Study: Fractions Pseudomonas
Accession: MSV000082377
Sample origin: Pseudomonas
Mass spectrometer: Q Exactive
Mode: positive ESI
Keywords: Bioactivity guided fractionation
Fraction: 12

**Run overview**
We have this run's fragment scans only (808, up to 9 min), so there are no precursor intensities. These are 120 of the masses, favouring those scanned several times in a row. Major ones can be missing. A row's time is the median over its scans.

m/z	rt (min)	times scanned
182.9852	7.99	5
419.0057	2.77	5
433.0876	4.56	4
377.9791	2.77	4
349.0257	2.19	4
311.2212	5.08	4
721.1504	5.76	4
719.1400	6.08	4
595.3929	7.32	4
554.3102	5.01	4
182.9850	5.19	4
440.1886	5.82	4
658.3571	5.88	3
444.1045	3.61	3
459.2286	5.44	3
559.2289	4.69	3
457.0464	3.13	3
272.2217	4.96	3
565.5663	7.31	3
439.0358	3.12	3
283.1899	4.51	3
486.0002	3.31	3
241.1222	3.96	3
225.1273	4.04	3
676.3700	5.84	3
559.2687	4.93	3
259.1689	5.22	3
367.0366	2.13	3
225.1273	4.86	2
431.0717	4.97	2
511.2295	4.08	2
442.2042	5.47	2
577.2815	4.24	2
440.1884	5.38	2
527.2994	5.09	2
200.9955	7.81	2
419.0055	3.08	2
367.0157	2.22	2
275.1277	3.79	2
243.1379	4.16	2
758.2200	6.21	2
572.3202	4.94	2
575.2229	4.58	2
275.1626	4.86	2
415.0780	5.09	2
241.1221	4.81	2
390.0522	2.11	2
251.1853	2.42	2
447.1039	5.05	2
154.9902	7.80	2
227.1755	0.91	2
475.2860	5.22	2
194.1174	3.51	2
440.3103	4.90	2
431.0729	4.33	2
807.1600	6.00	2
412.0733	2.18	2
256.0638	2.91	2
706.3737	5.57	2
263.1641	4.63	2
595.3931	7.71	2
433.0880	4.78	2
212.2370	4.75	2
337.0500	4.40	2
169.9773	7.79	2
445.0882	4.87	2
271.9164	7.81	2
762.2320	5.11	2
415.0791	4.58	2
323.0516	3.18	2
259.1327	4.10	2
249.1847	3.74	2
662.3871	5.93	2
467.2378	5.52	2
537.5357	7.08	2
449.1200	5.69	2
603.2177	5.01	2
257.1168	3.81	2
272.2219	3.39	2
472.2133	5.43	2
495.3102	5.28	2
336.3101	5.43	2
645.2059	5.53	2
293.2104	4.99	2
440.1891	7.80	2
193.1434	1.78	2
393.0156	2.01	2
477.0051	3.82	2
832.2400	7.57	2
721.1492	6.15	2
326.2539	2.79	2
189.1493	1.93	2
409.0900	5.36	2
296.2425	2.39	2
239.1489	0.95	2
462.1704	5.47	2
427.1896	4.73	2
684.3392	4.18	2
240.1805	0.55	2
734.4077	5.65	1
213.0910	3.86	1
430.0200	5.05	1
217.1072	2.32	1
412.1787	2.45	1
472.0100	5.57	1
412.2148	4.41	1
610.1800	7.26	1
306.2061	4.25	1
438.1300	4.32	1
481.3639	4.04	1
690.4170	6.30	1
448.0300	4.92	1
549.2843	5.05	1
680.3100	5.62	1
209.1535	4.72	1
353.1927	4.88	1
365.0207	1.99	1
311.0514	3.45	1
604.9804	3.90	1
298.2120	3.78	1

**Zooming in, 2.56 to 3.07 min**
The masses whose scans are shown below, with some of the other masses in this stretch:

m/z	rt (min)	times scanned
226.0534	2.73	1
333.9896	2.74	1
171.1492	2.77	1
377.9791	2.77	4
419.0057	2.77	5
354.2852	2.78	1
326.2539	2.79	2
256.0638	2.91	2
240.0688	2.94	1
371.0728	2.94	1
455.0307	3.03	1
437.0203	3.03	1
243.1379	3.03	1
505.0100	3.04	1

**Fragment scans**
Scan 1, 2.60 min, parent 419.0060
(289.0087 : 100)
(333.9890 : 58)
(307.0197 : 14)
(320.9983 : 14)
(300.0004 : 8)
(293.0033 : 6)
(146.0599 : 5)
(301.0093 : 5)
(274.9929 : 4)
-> Reads as iron adduct ion (FeC17H15O9+).

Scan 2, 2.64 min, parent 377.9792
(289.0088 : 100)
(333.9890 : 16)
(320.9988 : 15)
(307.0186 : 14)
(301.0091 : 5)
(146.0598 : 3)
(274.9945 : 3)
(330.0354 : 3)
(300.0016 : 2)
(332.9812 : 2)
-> Precursor loses CO2 to 333.9890. Tentative formulas, best first: C16H13BrNO3S+ 0.20. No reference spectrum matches.

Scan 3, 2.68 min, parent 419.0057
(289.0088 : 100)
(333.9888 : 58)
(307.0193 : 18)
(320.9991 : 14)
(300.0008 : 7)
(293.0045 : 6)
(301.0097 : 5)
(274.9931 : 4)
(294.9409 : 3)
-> Reads as iron adduct ion (FeC17H15O9+).

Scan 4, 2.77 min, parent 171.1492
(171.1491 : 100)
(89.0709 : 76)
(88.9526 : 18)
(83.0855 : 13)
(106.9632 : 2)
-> Likely formula C9H18N2O ([M+H]+, ion C9H19N2O+).
Peaks: m/z 171.1491 C9H19N2O+ precursor | m/z 89.0709 C3H9N2O+ loss of C6H10 | m/z 83.0855 C6H11+ loss of C3H8N2O
Ranked candidates for C9H18N2O [M+H]+: 2-amino-N-cyclohexylpropanamide, CC(N)C(=O)NC1CCCCC1: 0.08 | 2-(methylamino)-N-(1-methylcyclopentyl)acetamide, CNCC(=O)NC1(C)CCCC1: 0.04 | 1-Cyclohexyl-3-ethylurea, CCNC(=O)NC1CCCCC1: 0.04 | other: 0.84

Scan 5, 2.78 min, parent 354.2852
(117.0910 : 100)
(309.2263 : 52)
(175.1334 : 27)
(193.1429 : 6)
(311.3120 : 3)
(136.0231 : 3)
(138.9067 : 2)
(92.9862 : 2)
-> Likely formula C17H36O6 ([M+NH4]+, ion C17H40NO6+). Likely class: Organooxygen compounds.
Peaks: m/z 309.2263 C15H33O6+ loss of C2H7N | m/z 193.1429 C9H21O4+ | m/z 175.1334 C9H19O3+ | m/z 117.0910 C6H13O2+
Ranked candidates for C17H36O6 [M+NH4]+: CCOCC(C)OCC(C)OCC(C)OCC(C)OCC(C)O: 0.43 | CCOC(C)COC(C)COC(C)COC(C)COC(C)CO: 0.11 | CCOCCCOCCCOCCCOCCCOCCCO (in silico): 0.03 | other: 0.43

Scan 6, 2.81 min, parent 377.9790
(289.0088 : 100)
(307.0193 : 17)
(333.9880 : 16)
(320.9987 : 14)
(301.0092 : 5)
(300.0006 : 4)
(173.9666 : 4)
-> Precursor loses CO2 to 333.9880. Tentative formulas, best first: C16H13BrNO3S+ 0.11. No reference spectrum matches.

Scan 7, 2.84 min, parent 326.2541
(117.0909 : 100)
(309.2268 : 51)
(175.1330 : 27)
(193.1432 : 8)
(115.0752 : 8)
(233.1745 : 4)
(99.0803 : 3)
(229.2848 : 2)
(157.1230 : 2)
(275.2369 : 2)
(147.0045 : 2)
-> Tentatively PPG (5), CC(O)COC(C)COC(C)COC(C)COC(C)CO or a related isomer (C15H32O6, [M+NH4]+). Likely class: Organooxygen compounds.
Peaks: m/z 309.2268 C15H33O6+ loss of NH3 | m/z 233.1745 C12H25O4+ | m/z 193.1432 C9H21O4+ | m/z 175.1330 C9H19O3+ | m/z 117.0909 C6H13O2+ | m/z 115.0752 C6H11O2+
Ranked candidates for C15H32O6 [M+NH4]+: PPG (5), CC(O)COC(C)COC(C)COC(C)COC(C)CO: 0.33 | OCCCOCCCOCCCOCCCOCCCO: 0.22 | CC(O)COCC(C)OCC(C)OCC(C)OCC(C)O (in silico): 0.06 | CC(O)COC(C)COCC(C)OCC(C)OCC(C)O: 0.04 | CC(O)COCC(C)OC(C)COCC(C)OC(C)CO: 0.03 | other: 0.32

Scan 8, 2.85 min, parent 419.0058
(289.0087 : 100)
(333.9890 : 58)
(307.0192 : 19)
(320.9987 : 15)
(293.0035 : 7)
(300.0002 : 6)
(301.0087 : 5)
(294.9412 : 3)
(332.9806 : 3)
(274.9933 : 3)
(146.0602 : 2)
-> Reads as iron adduct ion (FeC17H15O9+).

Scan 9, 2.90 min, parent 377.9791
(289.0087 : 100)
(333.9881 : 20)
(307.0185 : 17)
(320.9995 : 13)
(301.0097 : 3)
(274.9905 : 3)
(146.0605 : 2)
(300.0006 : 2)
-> Precursor loses CO2 to 333.9881. Tentative formulas, best first: C16H13BrNO3S+ 0.32. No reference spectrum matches.

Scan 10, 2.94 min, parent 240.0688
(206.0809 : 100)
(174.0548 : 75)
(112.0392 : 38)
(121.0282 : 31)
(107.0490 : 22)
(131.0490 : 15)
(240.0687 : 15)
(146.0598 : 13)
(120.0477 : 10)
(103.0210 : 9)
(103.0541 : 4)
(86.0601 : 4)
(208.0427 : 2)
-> Likely formula C11H13NO3S ([M+H]+, ion C11H14NO3S+).
Peaks: m/z 240.0687 C11H14NO3S+ precursor | m/z 206.0809 C11H12NO3+ loss of H2S | m/z 174.0548 C10H8NO2+ | m/z 146.0598 C9H8NO+ loss of C2H6O2S | m/z 131.0490 C9H7O+ | m/z 121.0282 C7H5O2+ | m/z 120.0477 C4H10NOS+ | m/z 112.0392 C5H6NO2+ | m/z 107.0490 C7H7O+ | m/z 103.0541 C8H7+ | m/z 103.0210 C4H7OS+ | m/z 86.0601 C4H8NO+

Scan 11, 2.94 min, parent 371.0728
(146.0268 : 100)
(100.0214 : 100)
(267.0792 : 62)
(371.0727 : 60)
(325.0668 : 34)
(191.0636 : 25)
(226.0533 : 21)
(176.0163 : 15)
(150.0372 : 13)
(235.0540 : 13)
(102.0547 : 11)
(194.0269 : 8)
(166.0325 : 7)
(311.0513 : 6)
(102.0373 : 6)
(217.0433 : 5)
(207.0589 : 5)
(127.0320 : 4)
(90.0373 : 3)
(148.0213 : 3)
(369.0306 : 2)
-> Ion formula probably C15H19N2O5S2+.
Peaks: m/z 371.0727 C15H19N2O5S2+ precursor | m/z 325.0668 C14H17N2O3S2+ loss of CH2O2 | m/z 311.0513 C13H15N2O3S2+ loss of C2H4O2 | m/z 267.0792 C12H15N2O3S+ | m/z 235.0540 C11H11N2O2S+ | m/z 226.0533 C10H12NO3S+ | m/z 217.0433 C11H9N2OS+ | m/z 207.0589 C10H11N2OS+ | m/z 194.0269 C9H8NO2S+ | m/z 191.0636 C10H11N2S+ | m/z 176.0163 C9H6NOS+ | m/z 166.0325 C8H8NOS+ | m/z 150.0372 C8H8NS+ | m/z 146.0268 C5H8NO2S+ | m/z 127.0320 C5H7N2S+ | m/z 102.0547 C4H8NO2+ | m/z 102.0373 C4H8NS+ | m/z 100.0214 C4H6NS+

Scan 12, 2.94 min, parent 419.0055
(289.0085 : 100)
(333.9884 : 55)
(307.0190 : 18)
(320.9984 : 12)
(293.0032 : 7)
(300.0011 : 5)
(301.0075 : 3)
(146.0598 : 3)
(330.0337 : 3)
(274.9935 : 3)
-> Reads as iron adduct ion (FeC17H15O9+).

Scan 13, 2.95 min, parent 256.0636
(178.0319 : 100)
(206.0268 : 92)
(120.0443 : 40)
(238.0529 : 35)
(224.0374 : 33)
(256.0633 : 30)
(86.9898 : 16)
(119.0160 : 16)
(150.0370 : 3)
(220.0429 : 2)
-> Likely formula C11H13NO4S ([M+H]+, ion C11H14NO4S+).
Peaks: m/z 256.0633 C11H14NO4S+ precursor | m/z 238.0529 C11H12NO3S+ loss of H2O | m/z 224.0374 C10H10NO3S+ loss of CH4O | m/z 206.0268 C10H8NO2S+ | m/z 178.0319 C9H8NOS+ loss of C2H6O3 | m/z 120.0443 C7H6NO+ | m/z 119.0160 C4H7O2S+ | m/z 86.9898 C3H3OS+

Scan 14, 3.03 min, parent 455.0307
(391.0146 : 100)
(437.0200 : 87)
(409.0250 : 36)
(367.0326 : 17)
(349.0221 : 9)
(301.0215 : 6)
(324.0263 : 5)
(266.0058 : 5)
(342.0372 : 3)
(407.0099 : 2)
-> Precursor loses H2O to 437.0200, CH2O2 to 409.0250, CH2O2 + H2O to 391.0146. Tentative formulas, best first: C18H16ClN2O8S+ 0.14. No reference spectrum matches.

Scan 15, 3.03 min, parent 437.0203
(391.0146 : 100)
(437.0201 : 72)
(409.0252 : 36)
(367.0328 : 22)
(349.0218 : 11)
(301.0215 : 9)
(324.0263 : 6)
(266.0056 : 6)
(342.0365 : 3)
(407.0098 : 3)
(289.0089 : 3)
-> Precursor loses CO to 409.0252, CH2O2 to 391.0146. Tentative formulas, best first: C18H14ClN2O7S+ 0.35. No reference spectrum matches.

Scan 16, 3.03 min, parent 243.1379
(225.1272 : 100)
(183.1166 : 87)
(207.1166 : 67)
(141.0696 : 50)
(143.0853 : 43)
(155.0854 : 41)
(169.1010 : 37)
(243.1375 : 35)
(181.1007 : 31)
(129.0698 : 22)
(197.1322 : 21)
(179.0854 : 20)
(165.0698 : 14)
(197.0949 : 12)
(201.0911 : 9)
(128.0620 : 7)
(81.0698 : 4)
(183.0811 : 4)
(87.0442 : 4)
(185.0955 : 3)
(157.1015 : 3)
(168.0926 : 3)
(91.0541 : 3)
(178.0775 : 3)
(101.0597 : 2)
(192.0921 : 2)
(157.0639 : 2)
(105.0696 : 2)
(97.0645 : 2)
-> The ion is C16H19O2+.
Peaks: m/z 243.1375 C16H19O2+ precursor | m/z 225.1272 C16H17O+ loss of H2O | m/z 207.1166 C16H15+ loss of 2 H2O | m/z 201.0911 C13H13O2+ loss of C3H6 | m/z 197.1322 C15H17+ loss of CH2O2 | m/z 197.0949 C14H13O+ loss of C2H6O | m/z 183.1166 C14H15+ loss of C2H4O2 | m/z 183.0811 C13H11O+ loss of C3H8O | m/z 181.1007 C14H13+ loss of C2H6O2 | m/z 179.0854 C14H11+ | m/z 169.1010 C13H13+ loss of C3H6O2 | m/z 165.0698 C13H9+ | m/z 155.0854 C12H11+ loss of C4H8O2 | m/z 143.0853 C11H11+ | m/z 141.0696 C11H9+ | m/z 129.0698 C10H9+ | m/z 81.0698 C6H9+

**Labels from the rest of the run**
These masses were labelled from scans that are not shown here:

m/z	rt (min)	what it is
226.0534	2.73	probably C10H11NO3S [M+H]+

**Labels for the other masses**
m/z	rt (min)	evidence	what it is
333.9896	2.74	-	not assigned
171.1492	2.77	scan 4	probably C9H18N2O [M+H]+
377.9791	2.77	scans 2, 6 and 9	not assigned
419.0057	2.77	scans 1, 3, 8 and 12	probably an iron adduct ion
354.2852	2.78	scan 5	probably C17H36O6 [M+NH4]+
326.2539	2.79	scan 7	tentatively PPG (5) or an isomer, C15H32O6 [M+NH4]+, usually a lab contaminant
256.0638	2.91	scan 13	probably C11H13NO4S [M+H]+
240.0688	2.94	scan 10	probably C11H13NO3S [M+H]+
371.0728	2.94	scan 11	tentatively C15H19N2O5S2+
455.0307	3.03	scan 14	not assigned
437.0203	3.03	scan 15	not assigned
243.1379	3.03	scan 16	C16H19O2+
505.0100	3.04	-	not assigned